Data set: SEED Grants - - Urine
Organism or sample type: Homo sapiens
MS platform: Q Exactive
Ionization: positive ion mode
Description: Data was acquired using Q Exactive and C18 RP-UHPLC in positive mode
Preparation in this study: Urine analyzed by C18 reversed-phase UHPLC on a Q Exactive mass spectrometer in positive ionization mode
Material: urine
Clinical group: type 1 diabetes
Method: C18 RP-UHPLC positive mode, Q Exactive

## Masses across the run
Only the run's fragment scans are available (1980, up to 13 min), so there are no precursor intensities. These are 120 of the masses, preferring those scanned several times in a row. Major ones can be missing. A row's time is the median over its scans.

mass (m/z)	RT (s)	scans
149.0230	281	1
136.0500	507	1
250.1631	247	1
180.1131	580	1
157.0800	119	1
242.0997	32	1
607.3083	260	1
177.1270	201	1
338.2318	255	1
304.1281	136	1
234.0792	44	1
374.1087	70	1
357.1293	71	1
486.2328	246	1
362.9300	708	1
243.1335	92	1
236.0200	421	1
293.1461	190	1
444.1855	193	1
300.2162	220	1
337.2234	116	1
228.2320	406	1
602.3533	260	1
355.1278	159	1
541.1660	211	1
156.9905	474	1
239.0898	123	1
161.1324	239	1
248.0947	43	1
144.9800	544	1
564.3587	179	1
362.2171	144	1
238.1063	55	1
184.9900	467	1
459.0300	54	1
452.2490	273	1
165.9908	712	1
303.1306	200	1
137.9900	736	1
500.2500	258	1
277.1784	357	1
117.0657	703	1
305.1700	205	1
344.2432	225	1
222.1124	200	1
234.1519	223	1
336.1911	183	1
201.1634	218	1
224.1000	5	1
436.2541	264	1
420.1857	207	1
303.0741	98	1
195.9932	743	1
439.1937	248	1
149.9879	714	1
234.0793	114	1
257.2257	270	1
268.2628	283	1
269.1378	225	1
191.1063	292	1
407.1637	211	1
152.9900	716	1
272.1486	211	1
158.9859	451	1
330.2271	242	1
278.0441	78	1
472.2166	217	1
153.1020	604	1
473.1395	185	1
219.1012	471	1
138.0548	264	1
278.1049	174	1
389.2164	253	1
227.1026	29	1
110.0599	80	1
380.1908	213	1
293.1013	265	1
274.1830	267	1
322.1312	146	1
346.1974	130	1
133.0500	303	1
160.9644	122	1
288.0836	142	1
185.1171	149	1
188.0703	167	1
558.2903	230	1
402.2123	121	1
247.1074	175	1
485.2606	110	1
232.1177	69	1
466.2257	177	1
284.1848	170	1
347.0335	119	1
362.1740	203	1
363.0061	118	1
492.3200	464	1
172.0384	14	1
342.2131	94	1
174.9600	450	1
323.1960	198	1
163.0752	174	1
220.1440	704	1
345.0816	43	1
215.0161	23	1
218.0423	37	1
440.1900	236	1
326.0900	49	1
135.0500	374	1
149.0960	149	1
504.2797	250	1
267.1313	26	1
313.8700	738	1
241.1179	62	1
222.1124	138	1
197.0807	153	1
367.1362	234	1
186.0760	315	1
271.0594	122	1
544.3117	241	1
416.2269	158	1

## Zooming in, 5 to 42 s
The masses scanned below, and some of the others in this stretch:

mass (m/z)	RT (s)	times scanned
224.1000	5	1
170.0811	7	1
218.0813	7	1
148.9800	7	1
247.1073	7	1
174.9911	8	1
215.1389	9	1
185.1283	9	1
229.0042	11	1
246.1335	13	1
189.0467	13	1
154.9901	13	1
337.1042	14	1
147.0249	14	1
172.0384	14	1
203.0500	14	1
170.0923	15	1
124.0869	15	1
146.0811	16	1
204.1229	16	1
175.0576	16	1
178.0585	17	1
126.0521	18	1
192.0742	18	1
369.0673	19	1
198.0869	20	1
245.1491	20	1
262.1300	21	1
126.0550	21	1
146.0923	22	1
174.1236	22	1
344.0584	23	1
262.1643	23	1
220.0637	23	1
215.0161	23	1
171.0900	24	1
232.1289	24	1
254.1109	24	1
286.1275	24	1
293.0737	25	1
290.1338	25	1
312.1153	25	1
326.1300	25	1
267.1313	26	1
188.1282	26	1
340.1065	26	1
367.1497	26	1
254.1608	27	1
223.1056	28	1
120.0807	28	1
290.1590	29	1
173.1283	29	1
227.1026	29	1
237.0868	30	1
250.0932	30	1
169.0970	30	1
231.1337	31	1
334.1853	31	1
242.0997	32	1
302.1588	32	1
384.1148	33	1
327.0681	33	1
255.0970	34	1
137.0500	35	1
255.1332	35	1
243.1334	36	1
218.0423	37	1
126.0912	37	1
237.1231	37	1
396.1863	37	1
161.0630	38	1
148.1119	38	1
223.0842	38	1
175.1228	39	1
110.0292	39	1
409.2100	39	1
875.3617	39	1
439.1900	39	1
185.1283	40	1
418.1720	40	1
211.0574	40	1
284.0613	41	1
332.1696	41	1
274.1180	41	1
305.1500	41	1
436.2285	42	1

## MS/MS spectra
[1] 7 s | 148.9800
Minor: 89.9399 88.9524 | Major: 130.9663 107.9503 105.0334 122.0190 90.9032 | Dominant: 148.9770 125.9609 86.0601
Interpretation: Likely inorganic or metal-containing ion. This scan alone may not settle the call.

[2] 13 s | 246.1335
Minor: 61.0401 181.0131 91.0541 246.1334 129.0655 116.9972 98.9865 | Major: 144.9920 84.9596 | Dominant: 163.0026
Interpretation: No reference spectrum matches. Formula: undetermined.

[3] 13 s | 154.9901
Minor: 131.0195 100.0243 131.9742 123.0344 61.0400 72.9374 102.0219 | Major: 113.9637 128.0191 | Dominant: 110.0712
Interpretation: Likely inorganic or metal-containing ion. This scan alone may not settle the call.

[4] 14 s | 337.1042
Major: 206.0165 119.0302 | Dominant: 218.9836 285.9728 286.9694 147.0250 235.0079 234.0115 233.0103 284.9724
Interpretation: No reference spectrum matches. Formula: undetermined.

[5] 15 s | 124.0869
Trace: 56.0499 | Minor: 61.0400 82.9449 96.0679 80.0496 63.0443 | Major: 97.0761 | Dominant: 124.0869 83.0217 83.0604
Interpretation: Ion formula C6H10N3+; adduct and structure open. May be an in-source fragment.
Peaks: m/z 56.0499 C3H6N+ loss of C3H4N2 | m/z 80.0496 C5H6N+ loss of CH4N2 | m/z 83.0604 C4H7N2+ loss of C2H3N | m/z 97.0761 C5H9N2+ loss of HCN | m/z 124.0869 C6H10N3+ (precursor)

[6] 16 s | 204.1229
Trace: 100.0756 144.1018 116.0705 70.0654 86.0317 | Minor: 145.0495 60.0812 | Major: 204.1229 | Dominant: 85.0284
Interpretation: [M]+ of Acetylcarnitine (C9H18NO4); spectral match. CC(=O)OC(CC(=O)O)C[N+](C)(C)C In shorthand, CAR 2:0. Belongs to Fatty Acyls.
Peaks: m/z 60.0812 C3H10N+ protonated trimethylamine | m/z 85.0284 C4H5O2+ acylcarnitine marker | m/z 144.1018 C7H14NO2+ loss of C2H4O2 | m/z 145.0495 C6H9O4+ loss of C3H9N | m/z 204.1229 C9H18NO4+ (precursor)

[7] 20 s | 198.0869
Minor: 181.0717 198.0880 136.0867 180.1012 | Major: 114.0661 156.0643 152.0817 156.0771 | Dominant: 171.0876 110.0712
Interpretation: C8H11N3O3, seen as [M+H]+. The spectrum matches N-Acetylhistidine, CC(=O)NC(Cc1c[nH]cn1)C(=O)O (MSI level 2). Class: Organic acids and derivatives / Carboxylic acids and derivatives.
Peaks: m/z 110.0712 C5H8N3+ histidine immonium | m/z 114.0661 C4H8N3O+ loss of C4H4O2 | m/z 136.0867 C7H10N3+ loss of CH2O3 | m/z 152.0817 C7H10N3O+ loss of CH2O2 | m/z 156.0771 C6H10N3O2+ loss of C2H2O | m/z 198.0880 C8H12N3O3+ (precursor)

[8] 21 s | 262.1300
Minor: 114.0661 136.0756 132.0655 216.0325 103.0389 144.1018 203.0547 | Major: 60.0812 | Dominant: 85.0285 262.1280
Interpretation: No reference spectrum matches. Formula: undetermined. By mass alone: 144.1018 C7H14NO2+, 132.0655 C5H10NO3+, 114.0661 C4H8N3O+, 103.0389 C4H7O3+, 85.0285 C4H5O2+, 60.0812 C3H10N+. Often a marker: 85.0285 (the acylcarnitine marker); isomers are possible.

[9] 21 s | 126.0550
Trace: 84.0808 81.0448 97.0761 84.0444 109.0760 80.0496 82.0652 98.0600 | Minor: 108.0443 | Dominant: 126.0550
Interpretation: Ion C6H8NO2+, likely [M+H]+ of C6H7NO2; structure open.
Peaks: m/z 80.0496 C5H6N+ loss of CH2O2 | m/z 82.0652 C5H8N+ loss of CO2 | m/z 84.0444 C4H6NO+ loss of C2H2O | m/z 98.0600 C5H8NO+ loss of CO | m/z 108.0443 C6H6NO+ loss of H2O | m/z 126.0550 C6H8NO2+ (precursor)

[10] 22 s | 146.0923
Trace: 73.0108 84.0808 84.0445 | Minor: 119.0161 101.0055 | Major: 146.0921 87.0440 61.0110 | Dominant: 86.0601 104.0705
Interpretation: Ion C5H12N3O2+, likely [M+H]+ of C5H11N3O2; structure open.
Peaks: m/z 86.0601 C4H8NO+ loss of CH4N2O | m/z 87.0440 C4H7O2+ loss of CH5N3 | m/z 104.0705 C4H10NO2+ loss of CH2N2 | m/z 146.0921 C5H12N3O2+ (precursor)
Possible structures for C5H11N3O2 [M+H]+ (probability): 4-guanidinobutanoic acid, NC(N)=NCCCC(=O)O 0.22 | none of these 0.78

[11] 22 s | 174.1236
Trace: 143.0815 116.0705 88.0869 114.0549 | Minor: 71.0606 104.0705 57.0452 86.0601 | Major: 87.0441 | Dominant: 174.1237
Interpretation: Ion C7H16N3O2+, likely [M+H]+ of C7H15N3O2; structure open. Class: Carboxylic acids and derivatives.
Peaks: m/z 57.0452 C2H5N2+ | m/z 71.0606 C3H7N2+ | m/z 86.0601 C4H8NO+ loss of C3H8N2O | m/z 87.0441 C4H7O2+ loss of C3H9N3 | m/z 88.0869 C3H10N3+ loss of C4H6O2 | m/z 104.0705 C4H10NO2+ loss of C3H6N2 | m/z 114.0549 C5H8NO2+ loss of C2H8N2 | m/z 116.0705 C5H10NO2+ loss of C2H6N2 | m/z 143.0815 C6H11N2O2+ loss of CH5N | m/z 174.1237 C7H16N3O2+ (precursor)
Possible structures for C7H15N3O2 [M+H]+ (probability): CN=C(NC)NCCCC(=O)O (in silico) 0.21 | none of these 0.79

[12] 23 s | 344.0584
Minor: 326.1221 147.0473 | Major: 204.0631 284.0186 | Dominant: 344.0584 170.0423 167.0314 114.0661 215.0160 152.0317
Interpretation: Ion C11H15NNaO10+, likely [M+Na]+ of C11H15NO10; structure open. Class: Carboxylic acids and derivatives.
Peaks: m/z 152.0317 C5H7NNaO3+ | m/z 167.0314 C6H8NaO4+ | m/z 170.0423 C5H9NNaO4+ | m/z 204.0631 C9H11NNaO3+ | m/z 215.0160 C6H8NaO7+ | m/z 344.0584 C11H15NNaO10+ (precursor)

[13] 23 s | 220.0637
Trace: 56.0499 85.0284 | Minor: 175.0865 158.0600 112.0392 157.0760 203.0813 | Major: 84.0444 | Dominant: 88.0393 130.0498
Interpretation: Ion C8H14NO4S+, likely [M+H]+ of C8H13NO4S; structure open. Class: Carboxylic acids and derivatives.
Peaks: m/z 84.0444 C4H6NO+ | m/z 88.0393 C3H6NO2+ | m/z 112.0392 C5H6NO2+ | m/z 130.0498 C5H8NO3+ loss of C3H6OS
Possible structures for C8H13NO4S [M+H]+ (probability): N-acetyl-S-(1Z)-propenyl-cysteine-sulfoxide, CC=CS(=O)CC(NC(C)=O)C(=O)O 0.19 | none of these 0.81

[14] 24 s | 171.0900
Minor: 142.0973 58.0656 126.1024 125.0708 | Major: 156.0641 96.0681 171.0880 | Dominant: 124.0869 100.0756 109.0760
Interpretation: Best ion formula, uncertain: C6H11N4O2+.

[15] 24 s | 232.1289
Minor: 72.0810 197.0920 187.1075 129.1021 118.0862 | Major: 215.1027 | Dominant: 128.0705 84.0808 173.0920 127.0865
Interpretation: Tentatively N-acetylhomocitrulline, CC(=O)NC(CCCCNC(N)=O)C(=O)O (C9H17N3O4, [M+H]+). Class: Carboxylic acids and derivatives.
Peaks: m/z 72.0810 C4H10N+ | m/z 84.0808 C5H10N+ | m/z 118.0862 C5H12NO2+ | m/z 127.0865 C6H11N2O+ | m/z 128.0705 C6H10NO2+ | m/z 129.1021 C6H13N2O+ | m/z 173.0920 C7H13N2O3+ loss of C2H5NO | m/z 187.1075 C8H15N2O3+ loss of CH3NO | m/z 197.0920 C9H13N2O3+ loss of H2O + NH3 | m/z 215.1027 C9H15N2O4+ loss of NH3
Possible structures for C9H17N3O4 [M+H]+ (probability): N-acetylhomocitrulline, CC(=O)NC(CCCCNC(N)=O)C(=O)O 0.58 | 6-acetamido-2-(carbamoylamino)hexanoic acid, CC(=O)NCCCCC(NC(N)=O)C(=O)O 0.04 | none of these 0.38

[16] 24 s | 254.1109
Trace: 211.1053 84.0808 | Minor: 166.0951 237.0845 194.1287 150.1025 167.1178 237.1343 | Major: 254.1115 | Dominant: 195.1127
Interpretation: Comes out with scan 15, and the two masses fit one molecule, C9H17N3O4, as [M+H]+ there and [M+Na]+ here. So this ion is probably C9H17N3NaO4+.

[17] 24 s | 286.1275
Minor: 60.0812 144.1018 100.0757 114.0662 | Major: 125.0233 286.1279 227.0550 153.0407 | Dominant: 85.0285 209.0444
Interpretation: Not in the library, but it fragments like CAR 6:1;O2 offset by -4.0313 = -H4. That gives C13H19NO6 ([M+H]+). The formula is firmer than the structure.
Peaks: m/z 60.0812 C3H10N+ | m/z 85.0285 C4H5O2+ | m/z 125.0233 C6H5O3+ | m/z 144.1018 C7H14NO2+ | m/z 209.0444 C10H9O5+ | m/z 227.0550 C10H11O6+ loss of C3H9N | m/z 286.1279 C13H20NO6+ (precursor)

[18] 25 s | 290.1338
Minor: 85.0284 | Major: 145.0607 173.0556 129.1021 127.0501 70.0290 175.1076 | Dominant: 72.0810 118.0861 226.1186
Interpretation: Ion C11H20N3O6+, likely [M+H]+ of C11H19N3O6; structure open.
Peaks: m/z 70.0290 C3H4NO+ | m/z 72.0810 C4H10N+ | m/z 85.0284 C4H5O2+ | m/z 118.0861 C5H12NO2+ | m/z 127.0501 C5H7N2O2+ | m/z 129.1021 C6H13N2O+ | m/z 145.0607 C5H9N2O3+ | m/z 173.0556 C6H9N2O4+ | m/z 175.1076 C7H15N2O3+ | m/z 226.1186 C10H16N3O3+ loss of CH2O2 + H2O
Possible structures for C11H19N3O6 [M+H]+ (probability): Asp-Gly-Val, CC(C)C(NC(=O)CNC(=O)C(N)CC(=O)O)C(=O)O 0.08 | CC(C)C(NC(=O)CNC(=O)CC(N)C(=O)O)C(=O)O (in silico) 0.03 | none of these 0.89

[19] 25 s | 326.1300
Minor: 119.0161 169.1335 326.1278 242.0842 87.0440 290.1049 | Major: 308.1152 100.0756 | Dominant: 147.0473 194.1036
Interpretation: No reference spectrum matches. Formula: undetermined. By mass alone: 169.1335 C9H17N2O+, 100.0756 C5H10NO+, 87.0440 C4H7O2+.

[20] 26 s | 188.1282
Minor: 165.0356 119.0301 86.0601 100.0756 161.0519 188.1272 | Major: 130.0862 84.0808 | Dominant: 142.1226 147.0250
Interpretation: Ion C9H18NO3+, likely [M+H]+ of C9H17NO3; structure open.
Peaks: m/z 84.0808 C5H10N+ | m/z 86.0601 C4H8NO+ | m/z 100.0756 C5H10NO+ loss of C4H8O2 | m/z 130.0862 C6H12NO2+ loss of C3H6O | m/z 142.1226 C8H16NO+ loss of CH2O2 | m/z 188.1272 C9H18NO3+ (precursor)

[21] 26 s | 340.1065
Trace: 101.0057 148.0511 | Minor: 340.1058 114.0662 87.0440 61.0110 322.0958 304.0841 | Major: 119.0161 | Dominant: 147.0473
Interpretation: Best ion formula, uncertain: C12H22NO8S+.
Peaks: m/z 61.0110 C2H5S+ | m/z 87.0440 C4H7O2+ | m/z 119.0161 C4H7O2S+ | m/z 147.0473 C6H11O2S+ | m/z 304.0841 C12H18NO6S+ loss of 2 H2O | m/z 322.0958 C12H20NO7S+ loss of H2O | m/z 340.1058 C12H22NO8S+ (precursor)

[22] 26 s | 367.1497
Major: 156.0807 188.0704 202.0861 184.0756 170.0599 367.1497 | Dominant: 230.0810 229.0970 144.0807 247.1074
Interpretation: C17H23N2O7+ fits the precursor's mass; [M+H]+ of C17H22N2O7. Structure not assigned.
Peaks: m/z 144.0807 C10H10N+ | m/z 156.0807 C11H10N+ | m/z 170.0599 C11H8NO+ | m/z 184.0756 C12H10NO+ | m/z 188.0704 C11H10NO2+ | m/z 202.0861 C12H12NO2+ | m/z 229.0970 C13H13N2O2+ | m/z 230.0810 C13H12NO3+ | m/z 247.1074 C13H15N2O3+ | m/z 367.1497 C17H23N2O7+ (precursor)

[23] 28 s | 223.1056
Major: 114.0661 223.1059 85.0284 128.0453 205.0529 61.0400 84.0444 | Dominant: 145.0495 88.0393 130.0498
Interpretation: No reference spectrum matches. Formula: undetermined. By mass alone: 130.0498 C5H8NO3+, 114.0661 C4H8N3O+, 88.0393 C3H6NO2+, 85.0284 C4H5O2+, 84.0444 C4H6NO+. Often a marker: 84.0444 (glutamate or glutamine fragment); isomers are possible.

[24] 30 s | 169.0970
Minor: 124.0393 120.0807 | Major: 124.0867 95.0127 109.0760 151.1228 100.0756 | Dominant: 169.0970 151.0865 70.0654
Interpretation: Ion C8H13N2O2+, likely [M+H]+ of C8H12N2O2; structure open.
Peaks: m/z 70.0654 C4H8N+ loss of C4H5NO2 | m/z 95.0127 C5H3O2+ loss of C3H10N2 | m/z 100.0756 C5H10NO+ loss of C3H3NO | m/z 109.0760 C6H9N2+ loss of C2H4O2 | m/z 124.0393 C6H6NO2+ loss of C2H7N | m/z 151.0865 C8H11N2O+ loss of H2O | m/z 169.0970 C8H13N2O2+ (precursor)

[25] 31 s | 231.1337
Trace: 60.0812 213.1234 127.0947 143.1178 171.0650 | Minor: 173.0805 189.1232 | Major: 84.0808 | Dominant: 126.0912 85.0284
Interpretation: Likely N,N'-Diacetyl-lysine, CC(=O)NCCCCC(NC(C)=O)C(=O)O (C10H18N2O4, [M+H]+). Class: Carboxylic acids and derivatives.
Peaks: m/z 60.0812 C3H10N+ | m/z 84.0808 C5H10N+ | m/z 85.0284 C4H5O2+ | m/z 126.0912 C7H12NO+ | m/z 173.0805 C8H13O4+ loss of C2H6N2 | m/z 189.1232 C8H17N2O3+ loss of C2H2O
Possible structures for C10H18N2O4 [M+H]+ (probability): N,N'-Diacetyl-lysine, CC(=O)NCCCCC(NC(C)=O)C(=O)O 0.74 | none of these 0.26

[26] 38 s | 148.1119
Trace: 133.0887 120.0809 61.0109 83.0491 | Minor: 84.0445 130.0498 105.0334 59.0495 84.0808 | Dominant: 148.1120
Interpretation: Ion formula C10H14N+; adduct and structure open. May be an in-source fragment.

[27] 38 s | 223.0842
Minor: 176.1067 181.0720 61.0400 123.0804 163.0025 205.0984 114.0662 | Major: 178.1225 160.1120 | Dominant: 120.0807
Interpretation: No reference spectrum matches. Formula: undetermined. By mass alone: 120.0807 C8H10N+, 114.0662 C4H8N3O+. Often a marker: 120.0807 (phenylalanine immonium); isomers are possible.

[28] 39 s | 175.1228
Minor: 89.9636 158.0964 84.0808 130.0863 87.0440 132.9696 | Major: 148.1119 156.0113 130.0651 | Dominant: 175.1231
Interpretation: Ion formula C11H15N2+; adduct and structure open. May be an in-source fragment.

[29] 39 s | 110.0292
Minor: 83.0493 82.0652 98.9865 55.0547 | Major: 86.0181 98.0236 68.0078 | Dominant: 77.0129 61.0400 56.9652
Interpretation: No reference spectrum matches. Formula: undetermined.

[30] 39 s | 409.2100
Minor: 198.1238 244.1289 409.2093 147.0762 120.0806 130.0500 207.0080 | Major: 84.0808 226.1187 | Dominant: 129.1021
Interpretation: [M+H]+ of C19H28N4O6; a weak lead is Asp-Lys-Phe, NCCCCC(NC(=O)C(N)CC(=O)O)C(=O)NC(Cc1ccccc1)C(=O)O or something close to it. Class: Polypeptides.
Peaks: m/z 84.0808 C5H10N+ | m/z 120.0806 C8H10N+ | m/z 129.1021 C6H13N2O+ | m/z 130.0500 C5H8NO3+ | m/z 147.0762 C5H11N2O3+ | m/z 198.1238 C9H16N3O2+ | m/z 226.1187 C10H16N3O3+ | m/z 244.1289 C10H18N3O4+ | m/z 409.2093 C19H29N4O6+ (precursor)

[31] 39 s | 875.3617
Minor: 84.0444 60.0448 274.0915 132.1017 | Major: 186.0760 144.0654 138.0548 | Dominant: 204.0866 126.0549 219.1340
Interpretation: Best ion formula, uncertain: C34H59N4O22+.
Peaks: m/z 60.0448 C2H6NO+ | m/z 84.0444 C4H6NO+ | m/z 126.0549 C6H8NO2+ | m/z 132.1017 C6H14NO2+ | m/z 138.0548 C7H8NO2+ | m/z 144.0654 C6H10NO3+ | m/z 186.0760 C8H12NO4+ | m/z 204.0866 C8H14NO5+ | m/z 219.1340 C9H19N2O4+ | m/z 274.0915 C11H16NO7+

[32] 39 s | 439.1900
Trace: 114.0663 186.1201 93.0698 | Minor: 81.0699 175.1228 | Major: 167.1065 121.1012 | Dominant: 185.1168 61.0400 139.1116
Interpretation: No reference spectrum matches. Formula: undetermined. By mass alone: 139.1116 C9H15O+, 121.1012 C9H13+, 81.0699 C6H9+.

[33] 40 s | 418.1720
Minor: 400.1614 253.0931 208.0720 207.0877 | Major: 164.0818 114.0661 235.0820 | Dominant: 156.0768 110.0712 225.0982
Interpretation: [M+H]+ of C19H23N5O6; a weak lead is NC(CC(=O)O)C(=O)NC(Cc1cnc[nH]1)C(=O)NC(Cc1ccccc1)C(=O)O or something close to it.
Peaks: m/z 110.0712 C5H8N3+ | m/z 114.0661 C4H8N3O+ | m/z 156.0768 C6H10N3O2+ | m/z 164.0818 C8H10N3O+ | m/z 207.0877 C9H11N4O2+ | m/z 208.0720 C9H10N3O3+ | m/z 225.0982 C9H13N4O3+ | m/z 235.0820 C10H11N4O3+ | m/z 253.0931 C10H13N4O4+ | m/z 400.1614 C19H22N5O5+ loss of H2O
Possible structures for C19H23N5O6 [M+H]+ (probability): NC(CC(=O)O)C(=O)NC(Cc1cnc[nH]1)C(=O)NC(Cc1ccccc1)C(=O)O 0.26 | none of these 0.74

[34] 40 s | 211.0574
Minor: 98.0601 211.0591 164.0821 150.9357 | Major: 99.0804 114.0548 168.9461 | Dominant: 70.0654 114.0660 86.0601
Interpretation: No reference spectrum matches. Formula: undetermined. By mass alone: 114.0660 C4H8N3O+, 99.0804 C6H11O+.

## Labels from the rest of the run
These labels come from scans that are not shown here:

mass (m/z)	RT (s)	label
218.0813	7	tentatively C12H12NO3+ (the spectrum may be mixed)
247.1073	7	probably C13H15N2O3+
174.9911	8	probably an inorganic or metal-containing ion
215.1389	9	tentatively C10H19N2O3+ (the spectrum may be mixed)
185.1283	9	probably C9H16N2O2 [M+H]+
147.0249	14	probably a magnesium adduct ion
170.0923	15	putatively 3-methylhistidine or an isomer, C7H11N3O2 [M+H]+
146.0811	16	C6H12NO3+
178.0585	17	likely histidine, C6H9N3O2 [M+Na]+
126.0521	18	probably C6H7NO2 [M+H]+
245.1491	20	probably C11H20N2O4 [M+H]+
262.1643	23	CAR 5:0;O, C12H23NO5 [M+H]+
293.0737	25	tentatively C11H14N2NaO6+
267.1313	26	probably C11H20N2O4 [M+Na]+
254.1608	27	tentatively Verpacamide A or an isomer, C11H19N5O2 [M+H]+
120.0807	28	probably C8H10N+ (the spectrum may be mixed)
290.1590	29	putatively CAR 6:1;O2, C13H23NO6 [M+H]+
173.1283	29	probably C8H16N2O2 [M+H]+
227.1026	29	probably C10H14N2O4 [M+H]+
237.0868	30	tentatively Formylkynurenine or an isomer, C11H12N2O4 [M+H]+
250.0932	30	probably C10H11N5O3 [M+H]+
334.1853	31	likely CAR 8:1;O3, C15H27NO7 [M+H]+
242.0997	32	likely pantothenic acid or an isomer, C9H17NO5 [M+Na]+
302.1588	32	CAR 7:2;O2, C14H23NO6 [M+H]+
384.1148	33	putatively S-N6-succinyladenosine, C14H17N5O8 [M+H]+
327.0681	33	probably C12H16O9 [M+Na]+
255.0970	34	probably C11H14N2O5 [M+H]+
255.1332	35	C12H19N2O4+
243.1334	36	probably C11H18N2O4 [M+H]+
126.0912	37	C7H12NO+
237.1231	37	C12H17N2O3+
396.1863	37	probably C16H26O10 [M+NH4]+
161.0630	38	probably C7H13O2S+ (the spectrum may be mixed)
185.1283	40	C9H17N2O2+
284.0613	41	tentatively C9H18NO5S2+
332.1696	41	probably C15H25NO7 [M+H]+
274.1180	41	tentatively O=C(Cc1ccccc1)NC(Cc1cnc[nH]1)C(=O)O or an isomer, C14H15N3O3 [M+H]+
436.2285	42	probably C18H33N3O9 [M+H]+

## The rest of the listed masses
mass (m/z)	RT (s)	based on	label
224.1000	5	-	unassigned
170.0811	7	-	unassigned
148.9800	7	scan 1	probably an inorganic or metal-containing ion
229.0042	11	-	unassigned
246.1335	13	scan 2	unassigned
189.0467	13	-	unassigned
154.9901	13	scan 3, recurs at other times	probably an inorganic or metal-containing ion (perhaps background, or a peak's tail)
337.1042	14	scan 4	unassigned
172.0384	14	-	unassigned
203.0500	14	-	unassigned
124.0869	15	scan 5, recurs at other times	probably C6H10N3+ (perhaps background, or a peak's tail)
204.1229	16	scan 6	putatively Acetylcarnitine, C9H18NO4 [M]+
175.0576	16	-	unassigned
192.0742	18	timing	probably [M+Na]+ of the molecule that gives 170.0923 (putatively 3-methylhistidine or an isomer)
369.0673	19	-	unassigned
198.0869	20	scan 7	putatively N-Acetylhistidine, C8H11N3O3 [M+H]+
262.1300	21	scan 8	unassigned
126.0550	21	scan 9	probably C6H7NO2 [M+H]+
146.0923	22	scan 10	probably C5H11N3O2 [M+H]+
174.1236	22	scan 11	probably C7H15N3O2 [M+H]+
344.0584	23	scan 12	probably C11H15NO10 [M+Na]+
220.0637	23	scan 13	probably C8H13NO4S [M+H]+
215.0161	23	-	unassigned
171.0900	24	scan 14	tentatively C6H11N4O2+
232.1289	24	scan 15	tentatively N-acetylhomocitrulline, C9H17N3O4 [M+H]+
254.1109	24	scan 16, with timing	probably [M+Na]+ of the molecule that gives 232.1289 (tentatively N-acetylhomocitrulline)
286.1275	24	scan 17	probably C13H19NO6 [M+H]+
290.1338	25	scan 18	probably C11H19N3O6 [M+H]+
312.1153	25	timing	probably [M+Na]+ of the molecule that gives 290.1338 (C11H19N3O6)
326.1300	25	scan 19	unassigned
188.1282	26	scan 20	probably C9H17NO3 [M+H]+
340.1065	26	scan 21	tentatively C12H22NO8S+
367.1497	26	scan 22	probably C17H22N2O7 [M+H]+
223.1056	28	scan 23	unassigned
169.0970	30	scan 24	probably C8H12N2O2 [M+H]+
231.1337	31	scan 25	likely N,N'-Diacetyl-lysine, C10H18N2O4 [M+H]+
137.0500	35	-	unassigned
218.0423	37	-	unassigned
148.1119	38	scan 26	probably C10H14N+
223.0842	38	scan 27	unassigned
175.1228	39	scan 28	probably C11H15N2+
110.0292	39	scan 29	unassigned
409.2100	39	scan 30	tentatively Asp-Lys-Phe or an isomer, C19H28N4O6 [M+H]+
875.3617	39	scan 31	tentatively C34H59N4O22+
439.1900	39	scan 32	unassigned
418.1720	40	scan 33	tentatively NC(CC(=O)O)C(=O)NC(Cc1cnc[nH]1)C(=O)NC(Cc1ccccc1)C(=O)O or an isomer, C19H23N5O6 [M+H]+
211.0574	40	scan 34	unassigned
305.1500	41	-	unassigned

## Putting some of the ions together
- At 15 s, 2 masses probably come from one molecule, putatively 3-methylhistidine or an isomer (C7H11N3O2): 170.0923 [M+H]+ and 192.0742 [M+Na]+.
- At 24 s, 2 masses probably come from one molecule, tentatively N-acetylhomocitrulline (C9H17N3O4): 232.1289 [M+H]+ and 254.1109 [M+Na]+.
- At 25 s, 2 masses probably come from one molecule, C11H19N3O6: 290.1338 [M+H]+ and 312.1153 [M+Na]+.